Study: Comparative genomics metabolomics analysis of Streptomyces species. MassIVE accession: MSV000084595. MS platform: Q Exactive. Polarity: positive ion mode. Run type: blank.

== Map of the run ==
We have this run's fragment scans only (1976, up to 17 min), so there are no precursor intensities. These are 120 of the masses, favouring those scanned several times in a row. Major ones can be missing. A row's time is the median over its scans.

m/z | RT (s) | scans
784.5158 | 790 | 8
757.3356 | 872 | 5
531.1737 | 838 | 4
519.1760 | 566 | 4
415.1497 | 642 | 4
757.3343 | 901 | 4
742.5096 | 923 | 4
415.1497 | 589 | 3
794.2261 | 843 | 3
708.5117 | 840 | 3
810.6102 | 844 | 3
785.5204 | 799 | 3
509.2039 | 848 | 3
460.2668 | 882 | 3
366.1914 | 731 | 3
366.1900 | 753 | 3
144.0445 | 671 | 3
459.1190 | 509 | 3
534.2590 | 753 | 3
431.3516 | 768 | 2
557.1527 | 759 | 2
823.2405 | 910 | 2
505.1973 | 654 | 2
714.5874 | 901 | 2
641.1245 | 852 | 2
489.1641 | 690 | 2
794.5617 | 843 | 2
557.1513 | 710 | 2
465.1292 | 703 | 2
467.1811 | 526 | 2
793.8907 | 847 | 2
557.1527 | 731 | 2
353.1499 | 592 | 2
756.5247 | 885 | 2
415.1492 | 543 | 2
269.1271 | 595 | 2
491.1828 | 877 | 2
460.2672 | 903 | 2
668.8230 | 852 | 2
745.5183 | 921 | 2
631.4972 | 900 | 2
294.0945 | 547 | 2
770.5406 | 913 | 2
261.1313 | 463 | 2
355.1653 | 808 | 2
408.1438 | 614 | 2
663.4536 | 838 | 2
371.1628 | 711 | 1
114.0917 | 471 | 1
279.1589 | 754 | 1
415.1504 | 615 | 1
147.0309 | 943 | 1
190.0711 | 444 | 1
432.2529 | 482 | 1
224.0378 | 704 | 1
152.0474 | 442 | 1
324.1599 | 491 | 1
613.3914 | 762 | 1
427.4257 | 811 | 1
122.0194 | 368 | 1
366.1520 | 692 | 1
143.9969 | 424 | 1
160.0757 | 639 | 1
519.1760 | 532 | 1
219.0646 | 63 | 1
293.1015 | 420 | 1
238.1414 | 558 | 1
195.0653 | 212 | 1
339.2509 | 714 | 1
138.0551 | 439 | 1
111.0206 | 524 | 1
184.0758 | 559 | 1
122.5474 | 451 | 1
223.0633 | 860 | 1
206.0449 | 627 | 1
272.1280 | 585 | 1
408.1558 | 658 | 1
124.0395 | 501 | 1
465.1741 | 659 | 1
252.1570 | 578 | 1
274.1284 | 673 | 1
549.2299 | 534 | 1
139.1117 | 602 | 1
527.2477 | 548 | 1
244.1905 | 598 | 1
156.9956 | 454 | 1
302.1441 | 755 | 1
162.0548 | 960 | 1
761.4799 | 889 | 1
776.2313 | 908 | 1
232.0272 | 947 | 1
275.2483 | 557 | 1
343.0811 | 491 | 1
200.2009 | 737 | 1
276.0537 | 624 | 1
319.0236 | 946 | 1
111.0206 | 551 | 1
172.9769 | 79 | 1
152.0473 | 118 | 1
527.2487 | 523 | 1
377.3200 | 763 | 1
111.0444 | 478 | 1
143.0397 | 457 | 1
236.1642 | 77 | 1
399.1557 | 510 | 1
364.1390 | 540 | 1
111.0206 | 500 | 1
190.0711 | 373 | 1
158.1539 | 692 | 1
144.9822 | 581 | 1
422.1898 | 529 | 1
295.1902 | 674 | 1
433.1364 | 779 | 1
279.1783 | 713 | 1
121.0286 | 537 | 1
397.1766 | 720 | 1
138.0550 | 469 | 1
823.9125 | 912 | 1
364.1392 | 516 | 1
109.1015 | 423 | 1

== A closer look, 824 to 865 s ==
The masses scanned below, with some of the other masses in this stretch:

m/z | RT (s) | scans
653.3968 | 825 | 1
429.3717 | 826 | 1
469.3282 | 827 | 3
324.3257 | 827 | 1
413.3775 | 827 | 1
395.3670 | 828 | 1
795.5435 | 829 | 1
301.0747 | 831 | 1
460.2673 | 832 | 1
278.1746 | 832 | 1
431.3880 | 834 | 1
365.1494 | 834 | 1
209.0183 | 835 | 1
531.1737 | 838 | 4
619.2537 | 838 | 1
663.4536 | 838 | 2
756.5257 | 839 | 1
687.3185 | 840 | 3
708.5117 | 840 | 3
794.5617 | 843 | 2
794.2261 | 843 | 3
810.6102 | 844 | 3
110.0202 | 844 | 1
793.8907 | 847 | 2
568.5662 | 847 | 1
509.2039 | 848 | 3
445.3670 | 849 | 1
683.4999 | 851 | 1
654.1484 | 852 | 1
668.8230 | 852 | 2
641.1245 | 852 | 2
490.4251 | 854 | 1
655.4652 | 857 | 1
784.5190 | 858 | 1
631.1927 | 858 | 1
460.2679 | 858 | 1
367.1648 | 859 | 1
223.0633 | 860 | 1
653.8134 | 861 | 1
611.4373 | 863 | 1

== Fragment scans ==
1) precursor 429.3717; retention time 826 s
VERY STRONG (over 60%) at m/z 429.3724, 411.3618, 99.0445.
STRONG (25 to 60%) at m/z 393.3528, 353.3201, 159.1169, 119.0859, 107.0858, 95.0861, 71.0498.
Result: Likely formula C29H48O2 ([M+H]+, ion C29H49O2+). Confidence 0.82.
Annotated peaks: 71.0498: C4H7O+; 95.0861: C7H11+; 99.0445: C5H7O2+; 107.0858: C8H11+; 119.0859: C9H11+; 159.1169: C12H15+; 353.3201: C26H41+; 393.3528: C29H45+; 429.3724: precursor
Candidates for C29H48O2 [M+H]+, with the chance of each: Stigmastane-3,6-dione, CCC(CCC(C)C1CCC2C3CC(=O)C4CC(=O)CCC4(C)C3CCC12C)C(C)C (17%); CCC(CCC(C)C1CCC2C3C(=O)C=C4CC(O)CCC4(C)C3CCC12C)C(C)C (6%); none of these (77%)

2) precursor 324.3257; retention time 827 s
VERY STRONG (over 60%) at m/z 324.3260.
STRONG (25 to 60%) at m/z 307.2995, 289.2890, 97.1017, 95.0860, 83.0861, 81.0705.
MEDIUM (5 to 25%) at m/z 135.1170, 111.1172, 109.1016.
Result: Probably FA 21:1 amide, C21H41NO, as [M+H]+. Confidence 0.73.
Annotated peaks: 81.0705: C6H9+; 83.0861: C6H11+; 95.0860: C7H11+; 97.1017: C7H13+; 109.1016: C8H13+; 111.1172: C8H15+; 135.1170: C10H15+; 289.2890: C21H37+; 307.2995: C21H39O+; 324.3260: precursor

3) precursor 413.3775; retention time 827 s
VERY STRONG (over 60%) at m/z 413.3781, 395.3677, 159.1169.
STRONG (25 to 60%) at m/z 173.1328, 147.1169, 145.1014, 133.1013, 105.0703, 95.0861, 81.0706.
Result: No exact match. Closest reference: 7alpha-Hydroxycholesterol, CC(C)CCCC(C)C1CCC2C3C(O)C=C4CC(O)CCC4(C)C3CCC12C ([M+H-H2O]+ 385.3465), shifted by +28.0313 (+C2H4). 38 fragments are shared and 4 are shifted. That gives C29H49O+.
Annotated peaks: 81.0706: C6H9+; 95.0861: C7H11+; 105.0703: C8H9+; 133.1013: C10H13+; 145.1014: C11H13+; 147.1169: C11H15+; 159.1169: C12H15+; 173.1328: C13H17+; 395.3677: C29H47+; 413.3781: precursor

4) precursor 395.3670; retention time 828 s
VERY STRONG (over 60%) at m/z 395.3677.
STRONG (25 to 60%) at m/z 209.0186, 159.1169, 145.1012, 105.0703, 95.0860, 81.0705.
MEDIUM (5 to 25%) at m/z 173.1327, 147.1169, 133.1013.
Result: Ion formula C29H47+; adduct and structure open. Confidence 0.97.
Annotated peaks: 81.0705: C6H9+; 95.0860: C7H11+; 105.0703: C8H9+; 133.1013: C10H13+; 145.1012: C11H13+; 147.1169: C11H15+; 159.1169: C12H15+; 173.1327: C13H17+; 395.3677: precursor
Candidates for C29H50O2 [M+H-2H2O]+, with the chance of each: Ikshusterol, CCC(CCC(C)C1CCC2C3C(O)C=C4CC(O)CCC4(C)C3CCC12C)C(C)C (9%); CCC(CCC(C)C1CCC2C3CC=C4CC(O)CCC4(C)C3CC(O)C12C)C(C)C (4%); none of these (87%)

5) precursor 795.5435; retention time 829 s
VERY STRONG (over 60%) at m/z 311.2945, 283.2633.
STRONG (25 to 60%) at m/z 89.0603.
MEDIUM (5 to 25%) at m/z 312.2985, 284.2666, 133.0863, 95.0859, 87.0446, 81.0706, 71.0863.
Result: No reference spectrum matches. Formula: undetermined. Fragments with one fitting formula: 133.0863 C6H13O3+, 95.0859 C7H11+, 89.0603 C4H9O2+, 87.0446 C4H7O2+, 81.0706 C6H9+. Possible markers: 89.0603 (polyethylene glycol unit).

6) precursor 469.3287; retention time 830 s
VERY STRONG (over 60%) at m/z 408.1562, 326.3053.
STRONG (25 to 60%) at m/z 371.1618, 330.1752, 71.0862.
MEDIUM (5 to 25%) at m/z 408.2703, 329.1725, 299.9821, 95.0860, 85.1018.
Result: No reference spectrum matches. Formula: undetermined. Fragments with one fitting formula: 95.0860 C7H11+, 85.1018 C6H13+, 71.0862 C5H11+.

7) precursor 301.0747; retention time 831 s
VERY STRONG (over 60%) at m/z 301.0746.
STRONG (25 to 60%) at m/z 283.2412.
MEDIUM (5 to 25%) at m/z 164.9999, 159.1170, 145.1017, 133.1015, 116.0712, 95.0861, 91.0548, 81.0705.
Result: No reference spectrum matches. Formula: undetermined. Fragments with one fitting formula: 159.1170 C12H15+, 145.1017 C11H13+, 133.1015 C10H13+, 95.0861 C7H11+, 91.0548 C7H7+, 81.0705 C6H9+. Possible markers: 91.0548 (benzyl or tropylium).

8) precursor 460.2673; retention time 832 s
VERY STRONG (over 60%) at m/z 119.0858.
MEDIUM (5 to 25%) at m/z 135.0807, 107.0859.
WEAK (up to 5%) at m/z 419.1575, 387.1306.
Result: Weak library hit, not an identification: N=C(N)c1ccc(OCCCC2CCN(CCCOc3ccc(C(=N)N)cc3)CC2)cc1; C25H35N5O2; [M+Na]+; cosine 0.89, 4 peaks. Formula: undetermined. Fragments with one fitting formula: 135.0807 C9H11O+, 119.0858 C9H11+, 107.0859 C8H11+.

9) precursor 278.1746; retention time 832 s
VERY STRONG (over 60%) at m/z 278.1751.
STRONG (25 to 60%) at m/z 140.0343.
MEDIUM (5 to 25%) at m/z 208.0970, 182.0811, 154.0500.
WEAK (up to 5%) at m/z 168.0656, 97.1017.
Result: Level 2: 2-hydroxy-6,6a,8,10-tetramethyl-6,7,8,9,10,10a-hexahydroisochromeno[4,3-c]pyridin-1-one | C16H23NO3 | [M+H]+ | c12c(ccn(O)c1=O)OC(C)C1(C)CC(C)CC(C)C21 A positional isomer or stereoisomer could give the same spectrum.
Annotated peaks: 140.0343: C6H6NO3+; 154.0500: C7H8NO3+; 168.0656: C8H10NO3+; 182.0811: C9H12NO3+; 208.0970: C11H14NO3+; 278.1751: precursor

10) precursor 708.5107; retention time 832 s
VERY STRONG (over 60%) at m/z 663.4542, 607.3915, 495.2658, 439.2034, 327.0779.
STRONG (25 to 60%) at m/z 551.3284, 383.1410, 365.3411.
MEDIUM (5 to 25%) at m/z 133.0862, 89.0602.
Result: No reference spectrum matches. Formula: undetermined. Neutral losses: C2H7N to 663.4542. Fragments with one fitting formula: 133.0862 C6H13O3+, 89.0602 C4H9O2+.

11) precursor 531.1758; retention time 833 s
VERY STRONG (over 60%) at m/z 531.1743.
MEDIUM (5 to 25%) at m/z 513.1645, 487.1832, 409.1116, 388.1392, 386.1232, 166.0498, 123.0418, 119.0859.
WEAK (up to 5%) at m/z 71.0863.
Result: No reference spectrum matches. Formula: undetermined. Fragments with one fitting formula: 119.0859 C9H11+, 71.0863 C5H11+.

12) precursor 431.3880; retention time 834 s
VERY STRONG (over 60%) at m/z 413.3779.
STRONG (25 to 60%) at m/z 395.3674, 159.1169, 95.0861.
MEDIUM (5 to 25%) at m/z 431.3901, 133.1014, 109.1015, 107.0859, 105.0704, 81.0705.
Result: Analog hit: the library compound | CC(C)CCCC(C)C1CCC2C3CC4OC45CC(O)CCC5(C)C3CCC12C | [M+H]+ | delta +28.0313 | +C2H4. 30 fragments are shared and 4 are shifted. So [M+H]+ of C29H50O2. The formula is firmer than the structure.
Annotated peaks: 81.0705: C6H9+; 95.0861: C7H11+; 105.0704: C8H9+; 107.0859: C8H11+; 109.1015: C8H13+; 133.1014: C10H13+; 159.1169: C12H15+; 395.3674: C29H47+; 413.3779: C29H49O+; 431.3901: precursor

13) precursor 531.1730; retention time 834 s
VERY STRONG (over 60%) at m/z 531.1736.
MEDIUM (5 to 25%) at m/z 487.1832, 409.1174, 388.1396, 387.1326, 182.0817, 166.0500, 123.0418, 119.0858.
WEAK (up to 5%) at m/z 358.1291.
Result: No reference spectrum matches. Formula: undetermined. Fragments with one fitting formula: 119.0858 C9H11+.

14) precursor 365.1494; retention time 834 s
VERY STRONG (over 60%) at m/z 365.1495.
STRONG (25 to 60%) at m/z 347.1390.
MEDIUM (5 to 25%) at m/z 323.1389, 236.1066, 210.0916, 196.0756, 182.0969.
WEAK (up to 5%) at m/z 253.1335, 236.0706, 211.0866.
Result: Likely formula C21H20N2O4 ([M+H]+, ion C21H21N2O4+). Confidence 0.87.
Annotated peaks: 182.0969: C13H12N+; 196.0756: C13H10NO+; 210.0916: C14H12NO+; 211.0866: C13H11N2O+; 236.0706: C15H10NO2+; 253.1335: C16H17N2O+; 323.1389: C19H19N2O3+; 347.1390: C21H19N2O3+; 365.1495: precursor

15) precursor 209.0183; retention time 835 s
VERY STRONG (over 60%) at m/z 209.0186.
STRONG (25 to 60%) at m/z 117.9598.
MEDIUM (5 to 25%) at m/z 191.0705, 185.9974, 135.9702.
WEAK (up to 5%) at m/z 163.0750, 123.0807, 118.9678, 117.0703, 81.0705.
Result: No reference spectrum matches. Formula: undetermined.

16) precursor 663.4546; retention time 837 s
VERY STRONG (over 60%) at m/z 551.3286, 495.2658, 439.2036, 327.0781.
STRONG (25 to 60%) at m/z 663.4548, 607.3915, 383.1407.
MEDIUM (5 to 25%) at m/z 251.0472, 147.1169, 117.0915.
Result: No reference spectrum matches. Formula candidates: C42H64O4P+ 0.36. Fragments with one fitting formula: 147.1169 C11H15+, 117.0915 C6H13O2+.

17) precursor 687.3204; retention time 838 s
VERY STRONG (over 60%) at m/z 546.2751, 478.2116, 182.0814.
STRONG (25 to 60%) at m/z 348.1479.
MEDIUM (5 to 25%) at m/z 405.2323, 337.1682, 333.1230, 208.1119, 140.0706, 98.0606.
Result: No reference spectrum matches. Formula: undetermined. Fragments with one fitting formula: 140.0706 C7H10NO2+, 98.0606 C5H8NO+.

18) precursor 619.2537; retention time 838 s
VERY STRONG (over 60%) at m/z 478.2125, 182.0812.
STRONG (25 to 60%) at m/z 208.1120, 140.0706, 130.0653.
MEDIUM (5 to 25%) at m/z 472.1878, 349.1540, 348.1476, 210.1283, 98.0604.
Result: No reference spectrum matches. Formula candidates: C27H43N2O12S+ 0.09. Fragments with one fitting formula: 140.0706 C7H10NO2+, 130.0653 C9H8N+, 98.0604 C5H8NO+. Possible markers: 130.0653 (indole methylene).

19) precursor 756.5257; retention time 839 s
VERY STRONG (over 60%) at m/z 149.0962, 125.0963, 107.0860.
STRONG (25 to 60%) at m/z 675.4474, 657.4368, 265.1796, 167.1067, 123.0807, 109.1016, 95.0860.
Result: [M+NH4]+ of C41H70O11; a weak lead is COCC1(O)OC(C2CC(C)C(C3(C)CCC(C4(C)CC(C)C5(OC(CC6CCC(C)C(C(C)C(=O)O)O6)CC(OC)C5C)O4)O3)O2)C(C)CC1C or something close to it. Confidence 0.52.
Annotated peaks: 95.0860: C7H11+; 107.0860: C8H11+; 109.1016: C8H13+; 123.0807: C8H11O+; 125.0963: C8H13O+; 149.0962: C10H13O+; 167.1067: C10H15O2+; 265.1796: C16H25O3+; 657.4368: C39H61O8+; 675.4474: C39H63O9+

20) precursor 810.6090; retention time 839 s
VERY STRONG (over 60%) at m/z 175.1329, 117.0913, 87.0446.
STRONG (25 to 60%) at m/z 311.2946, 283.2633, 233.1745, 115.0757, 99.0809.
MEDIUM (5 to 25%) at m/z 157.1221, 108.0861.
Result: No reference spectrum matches. Formula: undetermined. Fragments with one fitting formula: 117.0913 C6H13O2+, 115.0757 C6H11O2+, 99.0809 C6H11O+, 87.0446 C4H7O2+.

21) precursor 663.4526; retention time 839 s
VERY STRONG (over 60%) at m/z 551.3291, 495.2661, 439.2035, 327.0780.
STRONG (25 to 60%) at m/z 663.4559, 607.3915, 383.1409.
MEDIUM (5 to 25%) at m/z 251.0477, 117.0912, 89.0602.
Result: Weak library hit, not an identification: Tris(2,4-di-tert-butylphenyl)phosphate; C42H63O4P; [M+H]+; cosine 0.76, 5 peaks. Formula candidates: C42H64O4P+ 0.35; C44H59N2O3+ 0.15. Neutral losses: C4H8 to 607.3915. Fragments with one fitting formula: 117.0912 C6H13O2+, 89.0602 C4H9O2+.

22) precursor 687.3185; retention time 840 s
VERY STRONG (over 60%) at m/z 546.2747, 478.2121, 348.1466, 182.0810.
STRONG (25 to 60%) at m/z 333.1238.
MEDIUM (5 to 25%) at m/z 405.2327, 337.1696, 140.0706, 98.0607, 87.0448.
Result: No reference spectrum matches. Formula: undetermined. Fragments with one fitting formula: 140.0706 C7H10NO2+, 98.0607 C5H8NO+, 87.0448 C4H7O2+.

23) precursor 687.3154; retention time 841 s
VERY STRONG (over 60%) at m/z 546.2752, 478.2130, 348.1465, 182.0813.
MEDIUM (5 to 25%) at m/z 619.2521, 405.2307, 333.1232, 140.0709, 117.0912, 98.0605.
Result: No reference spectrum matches. Formula: undetermined. Fragments with one fitting formula: 140.0709 C7H10NO2+, 117.0912 C6H13O2+, 98.0605 C5H8NO+.

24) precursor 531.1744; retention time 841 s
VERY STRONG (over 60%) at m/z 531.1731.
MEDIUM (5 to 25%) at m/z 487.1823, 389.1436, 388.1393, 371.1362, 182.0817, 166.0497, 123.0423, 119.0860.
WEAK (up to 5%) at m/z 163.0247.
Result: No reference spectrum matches. Formula: undetermined. Fragments with one fitting formula: 119.0860 C9H11+.

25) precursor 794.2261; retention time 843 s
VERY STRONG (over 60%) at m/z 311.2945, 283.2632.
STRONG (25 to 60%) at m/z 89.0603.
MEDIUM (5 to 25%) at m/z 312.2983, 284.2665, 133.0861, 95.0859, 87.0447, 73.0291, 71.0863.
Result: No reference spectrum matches. Formula: undetermined. Fragments with one fitting formula: 133.0861 C6H13O3+, 95.0859 C7H11+, 89.0603 C4H9O2+, 87.0447 C4H7O2+, 73.0291 C3H5O2+. Possible markers: 133.0861 (polyethylene glycol unit), 89.0603 (polyethylene glycol unit).

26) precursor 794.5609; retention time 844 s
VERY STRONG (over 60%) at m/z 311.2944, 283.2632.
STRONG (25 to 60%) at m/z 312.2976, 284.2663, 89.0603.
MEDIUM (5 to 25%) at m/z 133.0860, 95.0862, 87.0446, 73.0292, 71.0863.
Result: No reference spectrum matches. Formula: undetermined. Fragments with one fitting formula: 133.0860 C6H13O3+, 95.0862 C7H11+, 89.0603 C4H9O2+, 87.0446 C4H7O2+, 71.0863 C5H11+. Possible markers: 133.0860 (polyethylene glycol unit), 89.0603 (polyethylene glycol unit).

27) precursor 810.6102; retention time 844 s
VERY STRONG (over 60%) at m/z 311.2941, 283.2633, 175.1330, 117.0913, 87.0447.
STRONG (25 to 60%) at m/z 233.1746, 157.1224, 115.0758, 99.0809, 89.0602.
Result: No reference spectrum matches. Formula: undetermined. Fragments with one fitting formula: 157.1224 C9H17O2+, 117.0913 C6H13O2+, 115.0758 C6H11O2+, 99.0809 C6H11O+, 89.0602 C4H9O2+, 87.0447 C4H7O2+. Possible markers: 89.0602 (polyethylene glycol unit).

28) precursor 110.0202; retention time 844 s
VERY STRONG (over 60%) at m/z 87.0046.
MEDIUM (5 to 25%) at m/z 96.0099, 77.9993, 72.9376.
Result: Likely inorganic or metal-containing ion. A better scan would help confirm this. Confidence 0.90.

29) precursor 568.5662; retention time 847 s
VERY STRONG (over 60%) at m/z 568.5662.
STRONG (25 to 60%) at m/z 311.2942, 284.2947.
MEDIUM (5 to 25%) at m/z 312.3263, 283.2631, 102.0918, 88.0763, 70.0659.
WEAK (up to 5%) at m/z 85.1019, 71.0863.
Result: Ion formula C36H74NO3+; adduct and structure open. Confidence 0.99.
Annotated peaks: 71.0863: C5H11+; 85.1019: C6H13+; 283.2631: C18H35O2+; 284.2947: C18H38NO+; 311.2942: C20H39O2+; 312.3263: C20H42NO+; 568.5662: precursor

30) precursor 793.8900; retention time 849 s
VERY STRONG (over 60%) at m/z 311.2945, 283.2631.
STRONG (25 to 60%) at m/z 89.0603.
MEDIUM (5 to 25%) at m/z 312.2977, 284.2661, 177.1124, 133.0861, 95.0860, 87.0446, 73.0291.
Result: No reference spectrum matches. Formula: undetermined. Fragments with one fitting formula: 133.0861 C6H13O3+, 95.0860 C7H11+, 89.0603 C4H9O2+, 87.0446 C4H7O2+, 73.0291 C3H5O2+. Possible markers: 133.0861 (polyethylene glycol unit), 89.0603 (polyethylene glycol unit).

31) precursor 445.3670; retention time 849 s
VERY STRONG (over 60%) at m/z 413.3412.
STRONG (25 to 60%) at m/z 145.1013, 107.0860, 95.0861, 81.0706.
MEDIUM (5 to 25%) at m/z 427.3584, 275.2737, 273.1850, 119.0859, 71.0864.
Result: Ion formula C29H49O3+; adduct and structure open. Confidence 0.92.
Annotated peaks: 71.0864: C5H11+; 81.0706: C6H9+; 95.0861: C7H11+; 107.0860: C8H11+; 119.0859: C9H11+; 145.1013: C11H13+; 273.1850: C18H25O2+; 275.2737: C20H35+; 413.3412: C28H45O2+; 427.3584: C29H47O2+

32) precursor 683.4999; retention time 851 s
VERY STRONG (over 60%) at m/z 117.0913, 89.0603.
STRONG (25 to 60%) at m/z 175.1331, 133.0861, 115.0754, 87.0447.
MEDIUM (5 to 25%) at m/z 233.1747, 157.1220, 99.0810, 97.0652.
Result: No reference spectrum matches. Formula: undetermined. Fragments with one fitting formula: 133.0861 C6H13O3+, 117.0913 C6H13O2+, 115.0754 C6H11O2+, 99.0810 C6H11O+, 97.0652 C6H9O+, 89.0603 C4H9O2+, 87.0447 C4H7O2+. Possible markers: 133.0861 (polyethylene glycol unit), 89.0603 (polyethylene glycol unit).

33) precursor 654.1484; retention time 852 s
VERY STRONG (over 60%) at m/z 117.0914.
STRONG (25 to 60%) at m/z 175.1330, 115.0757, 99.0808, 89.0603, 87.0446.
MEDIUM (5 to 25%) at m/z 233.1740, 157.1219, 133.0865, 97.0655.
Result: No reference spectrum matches. Formula: undetermined. Fragments with one fitting formula: 133.0865 C6H13O3+, 117.0914 C6H13O2+, 115.0757 C6H11O2+, 99.0808 C6H11O+, 97.0655 C6H9O+, 89.0603 C4H9O2+, 87.0446 C4H7O2+. Possible markers: 133.0865 (polyethylene glycol unit), 89.0603 (polyethylene glycol unit).

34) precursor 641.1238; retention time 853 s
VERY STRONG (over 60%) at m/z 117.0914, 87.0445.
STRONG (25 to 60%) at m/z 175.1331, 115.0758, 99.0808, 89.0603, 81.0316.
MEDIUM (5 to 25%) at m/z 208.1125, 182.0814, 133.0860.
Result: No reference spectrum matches. Formula: undetermined. Fragments with one fitting formula: 133.0860 C6H13O3+, 117.0914 C6H13O2+, 115.0758 C6H11O2+, 99.0808 C6H11O+, 89.0603 C4H9O2+, 87.0445 C4H7O2+. Possible markers: 133.0860 (polyethylene glycol unit), 89.0603 (polyethylene glycol unit).

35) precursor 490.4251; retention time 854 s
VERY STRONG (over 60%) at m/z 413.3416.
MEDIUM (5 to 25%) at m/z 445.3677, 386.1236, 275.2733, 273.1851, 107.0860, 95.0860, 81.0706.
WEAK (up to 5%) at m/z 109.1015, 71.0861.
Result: Best ion formula, uncertain: C31H56NO3+. Confidence 0.81.
Annotated peaks: 71.0861: C5H11+; 81.0706: C6H9+; 95.0860: C7H11+; 107.0860: C8H11+; 109.1015: C8H13+; 275.2733: C20H35+; 413.3416: C28H45O2+; 445.3677: C29H49O3+

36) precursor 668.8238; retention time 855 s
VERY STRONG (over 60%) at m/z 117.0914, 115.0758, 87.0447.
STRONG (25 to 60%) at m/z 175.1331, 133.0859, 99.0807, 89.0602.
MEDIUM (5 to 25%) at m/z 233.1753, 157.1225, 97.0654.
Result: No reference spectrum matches. Formula: undetermined. Fragments with one fitting formula: 157.1225 C9H17O2+, 133.0859 C6H13O3+, 117.0914 C6H13O2+, 115.0758 C6H11O2+, 99.0807 C6H11O+, 97.0654 C6H9O+, 89.0602 C4H9O2+, 87.0447 C4H7O2+. Possible markers: 133.0859 (polyethylene glycol unit), 89.0602 (polyethylene glycol unit).

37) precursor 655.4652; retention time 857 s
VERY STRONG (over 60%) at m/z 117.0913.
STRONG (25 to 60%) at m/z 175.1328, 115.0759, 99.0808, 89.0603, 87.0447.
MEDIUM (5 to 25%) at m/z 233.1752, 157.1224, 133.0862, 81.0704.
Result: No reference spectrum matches. Formula: undetermined. Fragments with one fitting formula: 157.1224 C9H17O2+, 133.0862 C6H13O3+, 117.0913 C6H13O2+, 115.0759 C6H11O2+, 99.0808 C6H11O+, 89.0603 C4H9O2+, 87.0447 C4H7O2+, 81.0704 C6H9+. Possible markers: 133.0862 (polyethylene glycol unit), 89.0603 (polyethylene glycol unit).

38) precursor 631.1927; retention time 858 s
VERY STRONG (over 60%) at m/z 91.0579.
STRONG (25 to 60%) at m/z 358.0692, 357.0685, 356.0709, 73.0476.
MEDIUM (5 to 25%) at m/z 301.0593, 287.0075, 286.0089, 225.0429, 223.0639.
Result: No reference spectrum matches. Formula: undetermined.

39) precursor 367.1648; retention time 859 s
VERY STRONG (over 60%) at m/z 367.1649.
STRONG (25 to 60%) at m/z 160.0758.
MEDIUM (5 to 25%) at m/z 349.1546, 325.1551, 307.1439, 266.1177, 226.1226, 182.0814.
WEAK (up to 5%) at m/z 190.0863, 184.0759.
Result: Likely formula C21H22N2O4 ([M+H]+, ion C21H23N2O4+). Confidence 0.94.
Annotated peaks: 160.0758: C10H10NO+; 182.0814: C9H12NO3+; 184.0759: C12H10NO+; 190.0863: C11H12NO2+; 226.1226: C15H16NO+; 266.1177: C17H16NO2+; 307.1439: C19H19N2O2+; 325.1551: C19H21N2O3+; 349.1546: C21H21N2O3+; 367.1649: precursor
Candidates for C21H22N2O4 [M+H]+, with the chance of each: Speradine a, CC(=O)C1=C(O)C2C3C4C(=O)N(C)c5cccc(c54)CC3C(C)(C)N2C1=O (23%); none of these (77%)

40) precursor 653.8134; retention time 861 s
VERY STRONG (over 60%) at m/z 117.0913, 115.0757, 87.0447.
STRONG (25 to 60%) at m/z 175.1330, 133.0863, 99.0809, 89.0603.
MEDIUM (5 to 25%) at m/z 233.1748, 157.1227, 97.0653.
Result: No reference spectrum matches. Formula: undetermined. Fragments with one fitting formula: 157.1227 C9H17O2+, 133.0863 C6H13O3+, 117.0913 C6H13O2+, 115.0757 C6H11O2+, 99.0809 C6H11O+, 97.0653 C6H9O+, 89.0603 C4H9O2+, 87.0447 C4H7O2+. Possible markers: 133.0863 (polyethylene glycol unit), 89.0603 (polyethylene glycol unit).

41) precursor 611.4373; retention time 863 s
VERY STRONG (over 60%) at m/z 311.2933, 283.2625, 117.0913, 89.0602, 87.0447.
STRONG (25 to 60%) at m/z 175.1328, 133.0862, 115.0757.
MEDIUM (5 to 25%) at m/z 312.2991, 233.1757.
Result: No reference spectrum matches. Formula candidates: C32H59N4O7+ 0.16. Fragments with one fitting formula: 133.0862 C6H13O3+, 117.0913 C6H13O2+, 115.0757 C6H11O2+, 89.0602 C4H9O2+, 87.0447 C4H7O2+. Possible markers: 133.0862 (polyethylene glycol unit), 89.0602 (polyethylene glycol unit).

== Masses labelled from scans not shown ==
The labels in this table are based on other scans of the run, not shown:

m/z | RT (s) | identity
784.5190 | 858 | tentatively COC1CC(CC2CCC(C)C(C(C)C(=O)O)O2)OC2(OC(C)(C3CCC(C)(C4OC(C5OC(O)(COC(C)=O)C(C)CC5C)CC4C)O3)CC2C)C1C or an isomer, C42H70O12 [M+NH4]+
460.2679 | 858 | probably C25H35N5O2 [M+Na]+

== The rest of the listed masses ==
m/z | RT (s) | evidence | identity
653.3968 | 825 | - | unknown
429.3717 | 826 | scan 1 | probably C29H48O2 [M+H]+
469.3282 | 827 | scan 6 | unknown
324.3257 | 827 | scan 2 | likely FA 21:1 amide, C21H41NO [M+H]+
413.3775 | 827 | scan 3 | C29H49O+
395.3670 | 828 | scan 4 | C29H47+
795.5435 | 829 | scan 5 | unknown
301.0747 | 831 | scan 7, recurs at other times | unknown (perhaps background, or a peak's tail)
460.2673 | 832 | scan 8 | unknown
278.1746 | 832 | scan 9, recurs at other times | putatively 2-hydroxy-6,6a,8,10-tetramethyl-6,7,8,9,10,10a-hexahydroisochromeno[4,3-c]pyridin-1-one, C16H23NO3 [M+H]+ (perhaps background, or a peak's tail)
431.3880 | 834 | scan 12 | probably C29H50O2 [M+H]+
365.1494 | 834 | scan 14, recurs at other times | probably C21H20N2O4 [M+H]+ (perhaps background, or a peak's tail)
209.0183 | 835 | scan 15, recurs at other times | unknown (perhaps background, or a peak's tail)
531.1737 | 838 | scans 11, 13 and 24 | unknown
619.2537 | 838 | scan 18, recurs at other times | unknown (perhaps background, or a peak's tail)
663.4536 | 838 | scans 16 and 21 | unknown
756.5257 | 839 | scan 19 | tentatively COCC1(O)OC(C2CC(C)C(C3(C)CCC(C4(C)CC(C)C5(OC(CC6CCC(C)C(C(C)C(=O)O)O6)CC(OC)C5C)O4)O3)O2)C(C)CC1C or an isomer, C41H70O11 [M+NH4]+
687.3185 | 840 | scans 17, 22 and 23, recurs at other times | unknown (perhaps background, or a peak's tail)
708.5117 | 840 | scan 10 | unknown
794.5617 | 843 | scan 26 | unknown
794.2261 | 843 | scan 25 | unknown
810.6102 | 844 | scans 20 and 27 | unknown
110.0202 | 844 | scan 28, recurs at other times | probably an inorganic or metal-containing ion (perhaps background, or a peak's tail)
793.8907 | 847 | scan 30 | unknown
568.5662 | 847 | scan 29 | C36H74NO3+
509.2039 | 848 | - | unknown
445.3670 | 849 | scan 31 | C29H49O3+
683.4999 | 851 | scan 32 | unknown
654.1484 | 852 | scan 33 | unknown
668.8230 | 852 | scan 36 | unknown
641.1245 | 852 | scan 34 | unknown
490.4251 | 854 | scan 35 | tentatively C31H56NO3+
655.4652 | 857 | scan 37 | unknown
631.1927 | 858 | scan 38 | unknown
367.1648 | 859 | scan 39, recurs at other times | probably C21H22N2O4 [M+H]+ (perhaps background, or a peak's tail)
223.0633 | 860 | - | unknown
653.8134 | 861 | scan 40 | unknown
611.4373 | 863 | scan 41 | unknown